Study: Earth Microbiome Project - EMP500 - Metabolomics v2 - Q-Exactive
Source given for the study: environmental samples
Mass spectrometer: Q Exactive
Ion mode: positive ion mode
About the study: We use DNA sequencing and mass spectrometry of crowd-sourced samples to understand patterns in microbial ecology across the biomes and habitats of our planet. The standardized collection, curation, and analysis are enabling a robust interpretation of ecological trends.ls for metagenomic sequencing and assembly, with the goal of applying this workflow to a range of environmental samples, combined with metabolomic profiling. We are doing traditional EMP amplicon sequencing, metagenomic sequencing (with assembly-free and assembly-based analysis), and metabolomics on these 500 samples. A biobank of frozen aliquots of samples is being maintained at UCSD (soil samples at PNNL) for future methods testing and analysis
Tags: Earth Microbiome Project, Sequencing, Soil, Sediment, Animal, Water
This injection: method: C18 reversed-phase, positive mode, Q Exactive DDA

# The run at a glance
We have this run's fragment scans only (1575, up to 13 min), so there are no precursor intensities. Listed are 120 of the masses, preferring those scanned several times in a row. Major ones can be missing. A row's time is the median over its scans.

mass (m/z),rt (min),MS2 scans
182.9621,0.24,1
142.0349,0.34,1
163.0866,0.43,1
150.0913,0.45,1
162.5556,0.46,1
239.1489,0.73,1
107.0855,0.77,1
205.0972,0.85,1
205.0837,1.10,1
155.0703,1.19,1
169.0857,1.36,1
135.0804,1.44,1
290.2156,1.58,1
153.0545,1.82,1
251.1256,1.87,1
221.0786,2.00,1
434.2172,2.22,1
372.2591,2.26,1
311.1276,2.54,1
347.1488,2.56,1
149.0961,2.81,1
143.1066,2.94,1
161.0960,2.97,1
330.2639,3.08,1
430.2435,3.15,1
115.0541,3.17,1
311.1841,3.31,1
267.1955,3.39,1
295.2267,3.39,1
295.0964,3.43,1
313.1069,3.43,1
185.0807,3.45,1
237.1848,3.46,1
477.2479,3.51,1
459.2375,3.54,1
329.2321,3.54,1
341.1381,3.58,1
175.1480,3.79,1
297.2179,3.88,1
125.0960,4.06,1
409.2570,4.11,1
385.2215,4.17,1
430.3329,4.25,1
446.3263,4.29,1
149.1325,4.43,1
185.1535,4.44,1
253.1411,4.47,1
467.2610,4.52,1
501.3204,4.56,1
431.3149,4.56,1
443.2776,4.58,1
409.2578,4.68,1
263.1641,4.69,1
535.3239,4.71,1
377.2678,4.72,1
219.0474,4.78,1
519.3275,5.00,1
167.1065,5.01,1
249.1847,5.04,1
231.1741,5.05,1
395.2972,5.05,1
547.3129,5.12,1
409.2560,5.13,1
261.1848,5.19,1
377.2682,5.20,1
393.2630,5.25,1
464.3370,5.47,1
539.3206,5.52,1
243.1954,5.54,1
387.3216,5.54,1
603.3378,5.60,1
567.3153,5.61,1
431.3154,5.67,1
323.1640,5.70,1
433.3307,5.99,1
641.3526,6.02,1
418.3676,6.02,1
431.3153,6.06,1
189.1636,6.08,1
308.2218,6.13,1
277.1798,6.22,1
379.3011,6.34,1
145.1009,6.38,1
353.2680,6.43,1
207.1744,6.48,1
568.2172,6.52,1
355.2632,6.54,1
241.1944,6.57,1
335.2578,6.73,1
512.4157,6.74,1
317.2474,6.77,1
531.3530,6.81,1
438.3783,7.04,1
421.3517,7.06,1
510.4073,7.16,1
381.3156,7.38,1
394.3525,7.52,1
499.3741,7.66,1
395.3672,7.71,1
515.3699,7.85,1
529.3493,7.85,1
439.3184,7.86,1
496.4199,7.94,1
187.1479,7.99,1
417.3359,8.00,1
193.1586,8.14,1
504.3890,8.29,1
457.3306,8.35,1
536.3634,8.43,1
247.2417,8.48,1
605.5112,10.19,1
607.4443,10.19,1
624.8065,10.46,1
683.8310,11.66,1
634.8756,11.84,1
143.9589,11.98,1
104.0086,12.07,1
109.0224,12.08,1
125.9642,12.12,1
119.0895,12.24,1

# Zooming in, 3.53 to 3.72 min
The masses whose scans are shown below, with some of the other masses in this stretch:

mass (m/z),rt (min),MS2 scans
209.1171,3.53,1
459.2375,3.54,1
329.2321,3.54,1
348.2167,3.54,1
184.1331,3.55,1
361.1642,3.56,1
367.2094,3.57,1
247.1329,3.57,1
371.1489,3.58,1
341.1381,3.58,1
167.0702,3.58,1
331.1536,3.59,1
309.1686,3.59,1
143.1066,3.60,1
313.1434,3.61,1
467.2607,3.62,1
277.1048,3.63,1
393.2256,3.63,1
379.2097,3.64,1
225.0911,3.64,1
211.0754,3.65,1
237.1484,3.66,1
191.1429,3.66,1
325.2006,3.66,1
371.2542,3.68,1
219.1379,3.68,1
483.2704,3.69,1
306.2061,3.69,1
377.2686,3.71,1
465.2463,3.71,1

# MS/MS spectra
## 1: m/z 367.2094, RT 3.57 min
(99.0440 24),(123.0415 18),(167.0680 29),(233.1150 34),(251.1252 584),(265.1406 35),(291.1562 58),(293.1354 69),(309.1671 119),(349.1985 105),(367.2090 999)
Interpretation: Ion C18H32NaO6+, likely [M+Na]+ of C18H32O6; structure open.
Assigned peaks:
99.0440 C5H7O2+
167.0680 C7H12NaO3+
233.1150 C12H18NaO3+
251.1252 C12H20NaO4+
265.1406 C13H22NaO4+
291.1562 C15H24NaO4+ loss of C3H8O2
293.1354 C14H22NaO5+ loss of C4H10O
309.1671 C15H26NaO5+ loss of C3H6O
349.1985 C18H30NaO5+ loss of H2O
367.2090 C18H32NaO6+ (precursor)

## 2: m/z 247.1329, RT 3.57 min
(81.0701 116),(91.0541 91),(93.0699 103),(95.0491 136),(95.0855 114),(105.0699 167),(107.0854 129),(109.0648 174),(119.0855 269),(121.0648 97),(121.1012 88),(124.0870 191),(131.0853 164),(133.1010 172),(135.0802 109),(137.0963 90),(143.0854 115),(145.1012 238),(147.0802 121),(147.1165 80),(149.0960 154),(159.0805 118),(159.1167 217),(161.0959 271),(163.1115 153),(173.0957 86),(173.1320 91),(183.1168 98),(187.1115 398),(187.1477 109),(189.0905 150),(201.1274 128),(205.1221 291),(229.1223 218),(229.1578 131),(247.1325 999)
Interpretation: The ion is C15H19O3+.
Assigned peaks:
81.0701 C6H9+
91.0541 C7H7+
93.0699 C7H9+
95.0491 C6H7O+
95.0855 C7H11+
105.0699 C8H9+
107.0854 C8H11+
109.0648 C7H9O+
119.0855 C9H11+
121.0648 C8H9O+
131.0853 C10H11+
135.0802 C9H11O+
137.0963 C9H13O+
143.0854 C11H11+
147.0802 C10H11O+
147.1165 C11H15+
149.0960 C10H13O+ loss of C5H6O2
159.0805 C11H11O+ loss of C4H8O2
159.1167 C12H15+ loss of C3H4O3
161.0959 C11H13O+ loss of C4H6O2
163.1115 C11H15O+ loss of C4H4O2
173.0957 C12H13O+ loss of C3H6O2
173.1320 C13H17+ loss of C2H2O3
183.1168 C14H15+ loss of CH2O2 + H2O
187.1115 C13H15O+ loss of C2H4O2
189.0905 C12H13O2+ loss of C3H6O
201.1274 C14H17O+ loss of CH2O2
205.1221 C13H17O2+ loss of C2H2O
229.1223 C15H17O2+ loss of H2O
247.1325 C15H19O3+ (precursor)

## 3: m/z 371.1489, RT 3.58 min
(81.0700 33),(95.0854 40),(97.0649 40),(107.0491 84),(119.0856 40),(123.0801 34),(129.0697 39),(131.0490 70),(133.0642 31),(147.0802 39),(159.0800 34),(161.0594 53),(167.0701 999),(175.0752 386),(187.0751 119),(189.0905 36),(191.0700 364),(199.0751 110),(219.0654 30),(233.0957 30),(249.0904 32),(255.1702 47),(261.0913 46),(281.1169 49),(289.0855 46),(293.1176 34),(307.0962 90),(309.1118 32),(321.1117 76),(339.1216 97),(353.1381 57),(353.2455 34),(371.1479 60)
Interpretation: Ion formula probably C21H23O6+.
Assigned peaks:
95.0854 C7H11+
97.0649 C6H9O+
107.0491 C7H7O+
131.0490 C9H7O+
161.0594 C10H9O2+
167.0701 C9H11O3+
175.0752 C11H11O2+
187.0751 C12H11O2+
191.0700 C11H11O3+
199.0751 C13H11O2+
261.0913 C18H13O2+
281.1169 C18H17O3+ loss of C3H6O3
289.0855 C19H13O3+
307.0962 C19H15O4+
321.1117 C20H17O4+
339.1216 C20H19O5+ loss of CH4O
353.1381 C21H21O5+ loss of H2O
371.1479 C21H23O6+ (precursor)

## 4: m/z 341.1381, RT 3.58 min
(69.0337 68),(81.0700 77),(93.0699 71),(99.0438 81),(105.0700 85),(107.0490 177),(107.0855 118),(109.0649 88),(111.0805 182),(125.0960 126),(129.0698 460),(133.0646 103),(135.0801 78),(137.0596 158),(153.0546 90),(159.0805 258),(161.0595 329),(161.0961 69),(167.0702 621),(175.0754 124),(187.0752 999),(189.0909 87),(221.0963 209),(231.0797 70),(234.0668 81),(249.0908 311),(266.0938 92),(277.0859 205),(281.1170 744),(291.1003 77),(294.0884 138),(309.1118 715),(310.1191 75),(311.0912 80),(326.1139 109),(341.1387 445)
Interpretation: The ion is C20H21O5+.
Assigned peaks:
69.0337 C4H5O+
81.0700 C6H9+
93.0699 C7H9+
99.0438 C5H7O2+
105.0700 C8H9+
107.0490 C7H7O+
107.0855 C8H11+
109.0649 C7H9O+
111.0805 C7H11O+
125.0960 C8H13O+
129.0698 C10H9+
133.0646 C9H9O+
135.0801 C9H11O+
137.0596 C8H9O2+
153.0546 C8H9O3+
159.0805 C11H11O+
161.0595 C10H9O2+
161.0961 C11H13O+
167.0702 C9H11O3+
175.0754 C11H11O2+
187.0752 C12H11O2+
189.0909 C12H13O2+
221.0963 C16H13O+
231.0797 C17H11O+
249.0908 C17H13O2+ loss of C3H8O3
277.0859 C18H13O3+
281.1170 C18H17O3+ loss of C2H4O2
294.0884 C18H14O4+•
309.1118 C19H17O4+ loss of CH4O
311.0912 C18H15O5+ loss of C2H6
326.1139 C19H18O5+•
341.1387 C20H21O5+ (precursor)

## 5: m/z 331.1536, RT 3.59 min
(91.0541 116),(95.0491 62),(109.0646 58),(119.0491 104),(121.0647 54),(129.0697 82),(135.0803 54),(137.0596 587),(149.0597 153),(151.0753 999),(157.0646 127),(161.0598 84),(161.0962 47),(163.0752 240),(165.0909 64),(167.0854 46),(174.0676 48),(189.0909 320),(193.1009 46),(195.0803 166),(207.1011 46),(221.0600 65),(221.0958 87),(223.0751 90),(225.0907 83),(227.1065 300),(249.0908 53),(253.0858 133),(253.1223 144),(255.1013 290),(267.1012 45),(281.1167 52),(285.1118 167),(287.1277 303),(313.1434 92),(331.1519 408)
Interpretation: The ion is C19H23O5+.
Assigned peaks:
91.0541 C7H7+
95.0491 C6H7O+
109.0646 C7H9O+
119.0491 C8H7O+
121.0647 C8H9O+
129.0697 C10H9+
135.0803 C9H11O+
137.0596 C8H9O2+
149.0597 C9H9O2+
151.0753 C9H11O2+
157.0646 C11H9O+
161.0598 C10H9O2+
161.0962 C11H13O+
163.0752 C10H11O2+
165.0909 C10H13O2+
167.0854 C13H11+
189.0909 C12H13O2+
193.1009 C15H13+
195.0803 C14H11O+
207.1011 C12H15O3+
221.0958 C16H13O+
225.0907 C15H13O2+
227.1065 C15H15O2+
249.0908 C17H13O2+
253.0858 C16H13O3+
253.1223 C17H17O2+ loss of C2H6O3
255.1013 C16H15O3+ loss of C3H8O2
267.1012 C17H15O3+
281.1167 C18H17O3+
285.1118 C17H17O4+ loss of C2H6O
287.1277 C17H19O4+ loss of C2H4O
313.1434 C19H21O4+ loss of H2O
331.1519 C19H23O5+ (precursor)

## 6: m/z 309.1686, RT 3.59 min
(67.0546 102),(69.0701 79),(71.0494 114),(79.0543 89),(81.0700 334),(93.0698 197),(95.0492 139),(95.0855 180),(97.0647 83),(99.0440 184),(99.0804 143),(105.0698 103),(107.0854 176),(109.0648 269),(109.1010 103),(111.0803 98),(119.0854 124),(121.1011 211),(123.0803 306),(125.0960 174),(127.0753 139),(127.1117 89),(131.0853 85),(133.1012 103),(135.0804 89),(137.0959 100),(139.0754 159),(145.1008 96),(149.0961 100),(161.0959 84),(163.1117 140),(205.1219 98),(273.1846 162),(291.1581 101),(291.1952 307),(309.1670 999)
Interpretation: Precursor loses H2O to 291.1581, C6H10O4 to 163.1117. Fragments with one fitting formula: 163.1117 C11H15O+, 149.0961 C10H13O+, 139.0754 C8H11O2+, 137.0959 C9H13O+, 135.0804 C9H11O+, 131.0853 C10H11+, 127.1117 C8H15O+, 127.0753 C7H11O2+, 125.0960 C8H13O+, 123.0803 C8H11O+, 119.0854 C9H11+, 111.0803 C7H11O+, 109.1010 C8H13+, 109.0648 C7H9O+, 107.0854 C8H11+, 105.0698 C8H9+, 99.0804 C6H11O+, 99.0440 C5H7O2+, 97.0647 C6H9O+, 95.0855 C7H11+, 95.0492 C6H7O+, 93.0698 C7H9+, 81.0700 C6H9+, 79.0543 C6H7+, 71.0494 C4H7O+, 69.0701 C5H9+, 67.0546 C5H7+. No formula scored well. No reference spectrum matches.

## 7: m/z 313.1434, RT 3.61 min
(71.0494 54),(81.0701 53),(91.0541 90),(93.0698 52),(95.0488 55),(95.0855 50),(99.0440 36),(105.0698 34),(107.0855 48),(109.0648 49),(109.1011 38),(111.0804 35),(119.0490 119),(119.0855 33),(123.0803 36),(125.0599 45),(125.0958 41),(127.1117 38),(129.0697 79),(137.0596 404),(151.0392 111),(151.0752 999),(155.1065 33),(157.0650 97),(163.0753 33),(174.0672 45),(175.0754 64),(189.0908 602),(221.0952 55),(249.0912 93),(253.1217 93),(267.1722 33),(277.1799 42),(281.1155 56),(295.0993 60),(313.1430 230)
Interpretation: The ion is C19H21O4+.
Assigned peaks:
71.0494 C4H7O+
81.0701 C6H9+
91.0541 C7H7+
93.0698 C7H9+
95.0488 C6H7O+
95.0855 C7H11+
107.0855 C8H11+
109.0648 C7H9O+
119.0490 C8H7O+
125.0599 C7H9O2+
125.0958 C8H13O+
129.0697 C10H9+
137.0596 C8H9O2+
151.0392 C8H7O3+
151.0752 C9H11O2+
157.0650 C11H9O+
175.0754 C11H11O2+
189.0908 C12H13O2+
221.0952 C16H13O+ loss of C3H8O3
249.0912 C17H13O2+
253.1217 C17H17O2+ loss of C2H4O2
313.1430 C19H21O4+ (precursor)

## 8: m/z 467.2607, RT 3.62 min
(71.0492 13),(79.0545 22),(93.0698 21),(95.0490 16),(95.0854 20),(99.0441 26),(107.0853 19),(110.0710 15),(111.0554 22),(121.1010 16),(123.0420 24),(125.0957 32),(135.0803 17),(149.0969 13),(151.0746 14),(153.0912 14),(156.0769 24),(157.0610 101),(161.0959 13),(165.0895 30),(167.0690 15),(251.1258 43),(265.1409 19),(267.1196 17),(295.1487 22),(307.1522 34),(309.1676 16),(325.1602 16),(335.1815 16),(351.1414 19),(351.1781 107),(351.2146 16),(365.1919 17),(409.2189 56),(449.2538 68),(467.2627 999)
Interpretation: Ion C23H40NaO8+, likely [M+Na]+ of C23H40O8; structure open. A better scan would help confirm this.
Assigned peaks:
71.0492 C4H7O+
79.0545 C6H7+
93.0698 C7H9+
95.0490 C6H7O+
95.0854 C7H11+
99.0441 C5H7O2+
107.0853 C8H11+
123.0420 C5H8NaO2+
125.0957 C8H13O+
135.0803 C9H11O+
149.0969 C10H13O+
151.0746 C9H11O2+
153.0912 C9H13O2+
161.0959 C11H13O+
165.0895 C8H14NaO2+
251.1258 C12H20NaO4+
265.1409 C13H22NaO4+
267.1196 C12H20NaO5+
307.1522 C15H24NaO5+
309.1676 C15H26NaO5+
351.1414 C16H24NaO7+
351.1781 C17H28NaO6+
351.2146 C18H32NaO5+
409.2189 C20H34NaO7+ loss of C3H6O
467.2627 C23H40NaO8+ (precursor)

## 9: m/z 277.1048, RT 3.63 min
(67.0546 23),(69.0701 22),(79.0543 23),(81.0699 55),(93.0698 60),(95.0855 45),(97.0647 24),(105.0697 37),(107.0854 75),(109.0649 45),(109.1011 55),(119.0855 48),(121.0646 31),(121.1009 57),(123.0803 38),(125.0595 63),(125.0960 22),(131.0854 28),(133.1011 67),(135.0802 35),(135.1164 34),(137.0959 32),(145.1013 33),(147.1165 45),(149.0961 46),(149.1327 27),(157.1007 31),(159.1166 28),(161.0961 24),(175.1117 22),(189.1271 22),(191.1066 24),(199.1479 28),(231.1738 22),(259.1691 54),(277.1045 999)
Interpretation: Ion C13H18NaO5+, likely [M+Na]+ of C13H18O5; structure open.
Assigned peaks:
67.0546 C5H7+
69.0701 C5H9+
79.0543 C6H7+
81.0699 C6H9+
93.0698 C7H9+
95.0855 C7H11+
97.0647 C6H9O+
105.0697 C8H9+
107.0854 C8H11+
109.0649 C7H9O+
109.1011 C8H13+
119.0855 C9H11+
121.0646 C8H9O+
123.0803 C8H11O+
125.0595 C7H9O2+
125.0960 C8H13O+
131.0854 C10H11+
135.0802 C9H11O+
135.1164 C10H15+
137.0959 C9H13O+
147.1165 C11H15+
149.0961 C10H13O+
149.1327 C11H17+
157.1007 C12H13+
159.1166 C12H15+
161.0961 C11H13O+
175.1117 C12H15O+
191.1066 C12H15O2+ loss of CH3NaO3
277.1045 C13H18NaO5+ (precursor)

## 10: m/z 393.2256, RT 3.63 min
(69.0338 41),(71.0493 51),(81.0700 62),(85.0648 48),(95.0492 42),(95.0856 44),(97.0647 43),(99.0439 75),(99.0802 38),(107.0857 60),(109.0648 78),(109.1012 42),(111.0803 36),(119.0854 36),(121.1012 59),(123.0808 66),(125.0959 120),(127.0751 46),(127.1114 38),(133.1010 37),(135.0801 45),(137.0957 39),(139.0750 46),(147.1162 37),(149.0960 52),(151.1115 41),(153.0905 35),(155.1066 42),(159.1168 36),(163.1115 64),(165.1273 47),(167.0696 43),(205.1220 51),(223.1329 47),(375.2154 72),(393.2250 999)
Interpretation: Ion C20H34NaO6+, likely [M+Na]+ of C20H34O6; structure open.
Assigned peaks:
69.0338 C4H5O+
71.0493 C4H7O+
81.0700 C6H9+
85.0648 C5H9O+
95.0492 C6H7O+
95.0856 C7H11+
97.0647 C6H9O+
99.0439 C5H7O2+
99.0802 C6H11O+
107.0857 C8H11+
109.0648 C7H9O+
109.1012 C8H13+
111.0803 C7H11O+
119.0854 C9H11+
123.0808 C8H11O+
125.0959 C8H13O+
127.0751 C7H11O2+
127.1114 C8H15O+
135.0801 C9H11O+
137.0957 C9H13O+
139.0750 C8H11O2+
147.1162 C11H15+
149.0960 C10H13O+
151.1115 C10H15O+
153.0905 C9H13O2+
155.1066 C9H15O2+
159.1168 C12H15+
163.1115 C11H15O+
165.1273 C11H17O+
167.0696 C9H11O3+
205.1220 C13H17O2+
223.1329 C13H19O3+
393.2250 C20H34NaO6+ (precursor)

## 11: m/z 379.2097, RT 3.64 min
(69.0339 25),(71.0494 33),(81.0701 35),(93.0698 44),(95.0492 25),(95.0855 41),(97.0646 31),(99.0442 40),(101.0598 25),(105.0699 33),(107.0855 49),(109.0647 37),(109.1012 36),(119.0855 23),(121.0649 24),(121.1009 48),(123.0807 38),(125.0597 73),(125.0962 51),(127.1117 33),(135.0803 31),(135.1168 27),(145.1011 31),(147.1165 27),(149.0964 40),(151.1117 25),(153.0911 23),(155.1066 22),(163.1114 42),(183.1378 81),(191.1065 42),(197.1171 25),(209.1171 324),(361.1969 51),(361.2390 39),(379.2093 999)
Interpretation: Ion formula probably C19H32NaO6+. This ion alone may not settle the call.
Assigned peaks:
69.0339 C4H5O+
71.0494 C4H7O+
81.0701 C6H9+
93.0698 C7H9+
95.0492 C6H7O+
95.0855 C7H11+
97.0646 C6H9O+
99.0442 C5H7O2+
101.0598 C5H9O2+
105.0699 C8H9+
107.0855 C8H11+
109.0647 C7H9O+
109.1012 C8H13+
119.0855 C9H11+
121.0649 C8H9O+
123.0807 C8H11O+
125.0597 C7H9O2+
125.0962 C8H13O+
127.1117 C8H15O+
135.0803 C9H11O+
135.1168 C10H15+
147.1165 C11H15+
149.0964 C10H13O+
151.1117 C10H15O+
153.0911 C9H13O2+
155.1066 C9H15O2+
163.1114 C11H15O+
183.1378 C11H19O2+
191.1065 C12H15O2+
197.1171 C11H17O3+
209.1171 C12H17O3+
379.2093 C19H32NaO6+ (precursor)

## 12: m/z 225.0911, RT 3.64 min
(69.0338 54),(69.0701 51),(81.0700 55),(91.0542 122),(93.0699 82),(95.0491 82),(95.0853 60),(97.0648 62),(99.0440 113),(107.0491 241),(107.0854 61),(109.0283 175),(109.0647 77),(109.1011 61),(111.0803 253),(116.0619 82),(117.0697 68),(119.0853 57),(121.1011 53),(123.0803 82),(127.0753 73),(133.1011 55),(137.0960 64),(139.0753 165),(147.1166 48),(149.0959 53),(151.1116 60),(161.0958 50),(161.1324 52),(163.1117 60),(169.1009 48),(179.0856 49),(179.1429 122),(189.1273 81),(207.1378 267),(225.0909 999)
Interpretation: Ion C15H13O2+, likely [M+H]+ of C15H12O2; structure open.

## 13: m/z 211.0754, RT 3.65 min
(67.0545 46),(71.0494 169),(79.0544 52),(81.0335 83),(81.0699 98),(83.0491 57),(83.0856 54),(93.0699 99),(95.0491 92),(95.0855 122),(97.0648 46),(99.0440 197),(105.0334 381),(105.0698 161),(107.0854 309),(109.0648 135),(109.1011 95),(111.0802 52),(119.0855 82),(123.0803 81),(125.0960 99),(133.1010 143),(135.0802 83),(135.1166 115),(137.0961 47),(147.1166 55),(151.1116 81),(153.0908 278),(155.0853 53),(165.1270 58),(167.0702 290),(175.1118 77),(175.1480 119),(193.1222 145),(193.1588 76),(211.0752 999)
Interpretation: Ion C14H11O2+, likely [M+H]+ of C14H10O2; structure open.

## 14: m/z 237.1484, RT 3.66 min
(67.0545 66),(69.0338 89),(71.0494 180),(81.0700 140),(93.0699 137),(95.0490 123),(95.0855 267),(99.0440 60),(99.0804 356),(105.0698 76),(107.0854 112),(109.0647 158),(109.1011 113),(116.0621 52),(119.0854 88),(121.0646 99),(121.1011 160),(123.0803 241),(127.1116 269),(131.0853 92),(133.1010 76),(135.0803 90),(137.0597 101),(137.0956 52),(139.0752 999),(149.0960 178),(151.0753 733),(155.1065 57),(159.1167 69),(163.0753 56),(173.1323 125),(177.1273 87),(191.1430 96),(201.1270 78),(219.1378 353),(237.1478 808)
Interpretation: The ion is C14H21O3+.
Assigned peaks:
67.0545 C5H7+
69.0338 C4H5O+
71.0494 C4H7O+
81.0700 C6H9+
93.0699 C7H9+
95.0490 C6H7O+
95.0855 C7H11+
99.0440 C5H7O2+
99.0804 C6H11O+
105.0698 C8H9+
107.0854 C8H11+
109.0647 C7H9O+
109.1011 C8H13+
119.0854 C9H11+
121.0646 C8H9O+
123.0803 C8H11O+
127.1116 C8H15O+
131.0853 C10H11+
135.0803 C9H11O+
137.0597 C8H9O2+
137.0956 C9H13O+
139.0752 C8H11O2+ loss of C6H10O
149.0960 C10H13O+ loss of C4H8O2
151.0753 C9H11O2+ loss of C5H10O
155.1065 C9H15O2+ loss of C5H6O
159.1167 C12H15+ loss of C2H6O3
163.0753 C10H11O2+ loss of C4H10O
173.1323 C13H17+ loss of CH2O2 + H2O
177.1273 C12H17O+ loss of C2H4O2
191.1430 C13H19O+ loss of CH2O2
201.1270 C14H17O+ loss of 2 H2O
219.1378 C14H19O2+ loss of H2O
237.1478 C14H21O3+ (precursor)

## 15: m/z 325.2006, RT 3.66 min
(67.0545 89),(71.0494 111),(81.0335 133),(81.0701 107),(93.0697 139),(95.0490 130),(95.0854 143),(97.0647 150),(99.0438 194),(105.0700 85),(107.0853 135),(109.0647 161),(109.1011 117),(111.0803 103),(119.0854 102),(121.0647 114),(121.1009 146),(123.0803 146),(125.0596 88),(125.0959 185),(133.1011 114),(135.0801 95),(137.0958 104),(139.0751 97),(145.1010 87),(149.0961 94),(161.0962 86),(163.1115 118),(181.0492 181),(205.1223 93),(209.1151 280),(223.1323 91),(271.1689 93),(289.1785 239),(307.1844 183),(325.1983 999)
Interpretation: Precursor loses 2 H2O to 289.1785, 3 H2O to 271.1689. Fragments with one fitting formula: 163.1115 C11H15O+, 149.0961 C10H13O+, 137.0958 C9H13O+, 135.0801 C9H11O+, 125.0959 C8H13O+, 125.0596 C7H9O2+, 123.0803 C8H11O+, 121.0647 C8H9O+, 119.0854 C9H11+, 111.0803 C7H11O+, 109.1011 C8H13+, 109.0647 C7H9O+, 107.0853 C8H11+, 105.0700 C8H9+, 99.0438 C5H7O2+, 97.0647 C6H9O+, 95.0854 C7H11+, 95.0490 C6H7O+, 93.0697 C7H9+, 81.0701 C6H9+, 81.0335 C5H5O+, 71.0494 C4H7O+, 67.0545 C5H7+. No formula scored well. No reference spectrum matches.

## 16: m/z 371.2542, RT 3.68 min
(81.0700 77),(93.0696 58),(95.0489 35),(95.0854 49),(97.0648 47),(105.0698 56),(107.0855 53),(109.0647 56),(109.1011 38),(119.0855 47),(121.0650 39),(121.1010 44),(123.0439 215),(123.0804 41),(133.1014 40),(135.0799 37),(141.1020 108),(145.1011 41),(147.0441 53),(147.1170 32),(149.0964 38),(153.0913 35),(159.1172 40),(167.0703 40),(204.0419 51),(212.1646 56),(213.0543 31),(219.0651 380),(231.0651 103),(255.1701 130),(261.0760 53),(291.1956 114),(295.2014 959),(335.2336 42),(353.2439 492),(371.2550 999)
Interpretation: Ion formula probably C19H35N2O5+.
Assigned peaks:
81.0700 C6H9+
93.0696 C7H9+
95.0854 C7H11+
97.0648 C6H9O+
105.0698 C8H9+
107.0855 C8H11+
109.0647 C7H9O+
119.0855 C9H11+
121.0650 C8H9O+
123.0439 C7H7O2+
123.0804 C8H11O+
141.1020 C7H13N2O+
147.0441 C9H7O2+
159.1172 C12H15+
167.0703 C9H11O3+
212.1646 C12H22NO2+
255.1701 C13H23N2O3+
291.1956 C18H27O3+
295.2014 C16H27N2O3+ loss of C3H8O2
335.2336 C19H31N2O3+ loss of 2 H2O
353.2439 C19H33N2O4+ loss of H2O
371.2550 C19H35N2O5+ (precursor)

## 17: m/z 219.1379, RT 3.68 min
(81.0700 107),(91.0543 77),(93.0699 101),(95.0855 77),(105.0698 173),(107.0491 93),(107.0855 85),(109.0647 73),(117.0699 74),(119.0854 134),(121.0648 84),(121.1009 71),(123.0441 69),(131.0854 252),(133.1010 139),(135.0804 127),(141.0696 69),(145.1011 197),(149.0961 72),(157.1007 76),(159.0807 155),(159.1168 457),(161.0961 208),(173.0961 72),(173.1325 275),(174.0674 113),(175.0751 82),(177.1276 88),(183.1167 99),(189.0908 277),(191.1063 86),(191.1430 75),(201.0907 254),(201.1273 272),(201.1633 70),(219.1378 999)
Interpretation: The ion is C14H19O2+.
Assigned peaks:
81.0700 C6H9+
91.0543 C7H7+
93.0699 C7H9+
95.0855 C7H11+
105.0698 C8H9+
107.0491 C7H7O+
107.0855 C8H11+
109.0647 C7H9O+
117.0699 C9H9+
119.0854 C9H11+
121.0648 C8H9O+ loss of C6H10O
123.0441 C7H7O2+ loss of C7H12
131.0854 C10H11+ loss of C4H8O2
135.0804 C9H11O+ loss of C5H8O
141.0696 C11H9+
149.0961 C10H13O+ loss of C4H6O
157.1007 C12H13+ loss of C2H6O2
159.0807 C11H11O+ loss of C3H8O
159.1168 C12H15+ loss of C2H4O2
161.0961 C11H13O+ loss of C3H6O
173.0961 C12H13O+ loss of C2H6O
173.1325 C13H17+ loss of CH2O2
175.0751 C11H11O2+ loss of C3H8
177.1276 C12H17O+ loss of C2H2O
183.1167 C14H15+ loss of 2 H2O
189.0908 C12H13O2+ loss of C2H6
191.1063 C12H15O2+ loss of C2H4
191.1430 C13H19O+ loss of CO
201.1273 C14H17O+ loss of H2O
219.1378 C14H19O2+ (precursor)

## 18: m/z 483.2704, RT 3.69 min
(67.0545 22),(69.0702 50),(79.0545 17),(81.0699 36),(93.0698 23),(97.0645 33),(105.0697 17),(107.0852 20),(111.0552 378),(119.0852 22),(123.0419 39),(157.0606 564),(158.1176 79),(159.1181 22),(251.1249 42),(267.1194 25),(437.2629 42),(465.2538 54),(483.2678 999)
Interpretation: Fragments with one fitting formula: 158.1176 C8H16NO2+, 157.0606 C6H9N2O3+, 111.0552 C5H7N2O+, 97.0645 C6H9O+, 81.0699 C6H9+, 69.0702 C5H9+. No formula scored well. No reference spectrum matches.

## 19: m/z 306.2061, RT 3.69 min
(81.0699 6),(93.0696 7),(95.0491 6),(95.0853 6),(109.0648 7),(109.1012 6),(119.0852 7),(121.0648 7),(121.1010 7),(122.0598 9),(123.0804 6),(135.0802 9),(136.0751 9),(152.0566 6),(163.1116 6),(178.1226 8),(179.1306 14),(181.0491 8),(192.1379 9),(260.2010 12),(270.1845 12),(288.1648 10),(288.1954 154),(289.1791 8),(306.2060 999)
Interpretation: Ion C18H28NO3+, likely [M+H]+ of C18H27NO3; structure open.
Assigned peaks:
81.0699 C6H9+
93.0696 C7H9+
95.0491 C6H7O+
109.0648 C7H9O+
109.1012 C8H13+
119.0852 C9H11+
121.0648 C8H9O+
122.0598 C7H8NO+
123.0804 C8H11O+
135.0802 C9H11O+
136.0751 C8H10NO+
178.1226 C11H16NO+
192.1379 C12H18NO+
260.2010 C17H26NO+ loss of CH2O2
270.1845 C18H24NO+ loss of 2 H2O
288.1954 C18H26NO2+ loss of H2O
289.1791 C18H25O3+ loss of NH3
306.2060 C18H28NO3+ (precursor)

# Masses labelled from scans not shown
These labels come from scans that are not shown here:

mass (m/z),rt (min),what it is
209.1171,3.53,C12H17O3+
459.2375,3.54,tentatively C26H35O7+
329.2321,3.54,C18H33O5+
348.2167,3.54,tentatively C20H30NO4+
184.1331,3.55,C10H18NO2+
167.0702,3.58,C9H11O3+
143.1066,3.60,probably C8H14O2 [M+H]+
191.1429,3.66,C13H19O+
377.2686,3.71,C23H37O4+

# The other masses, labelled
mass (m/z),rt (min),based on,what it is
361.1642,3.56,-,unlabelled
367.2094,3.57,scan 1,probably C18H32O6 [M+Na]+
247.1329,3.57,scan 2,C15H19O3+
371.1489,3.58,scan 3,tentatively C21H23O6+
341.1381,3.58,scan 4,C20H21O5+
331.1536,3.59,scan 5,C19H23O5+
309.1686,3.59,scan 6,unlabelled
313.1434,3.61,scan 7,C19H21O4+
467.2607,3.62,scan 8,probably C23H40O8 [M+Na]+
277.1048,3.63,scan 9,probably C13H18O5 [M+Na]+
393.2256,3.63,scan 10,probably C20H34O6 [M+Na]+
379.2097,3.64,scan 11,tentatively C19H32NaO6+
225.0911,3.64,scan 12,probably C15H12O2 [M+H]+
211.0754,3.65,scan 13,probably C14H10O2 [M+H]+
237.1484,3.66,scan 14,C14H21O3+
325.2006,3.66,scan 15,unlabelled
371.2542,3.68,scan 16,tentatively C19H35N2O5+
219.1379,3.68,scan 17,C14H19O2+
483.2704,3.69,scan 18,unlabelled
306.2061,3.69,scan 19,probably C18H27NO3 [M+H]+
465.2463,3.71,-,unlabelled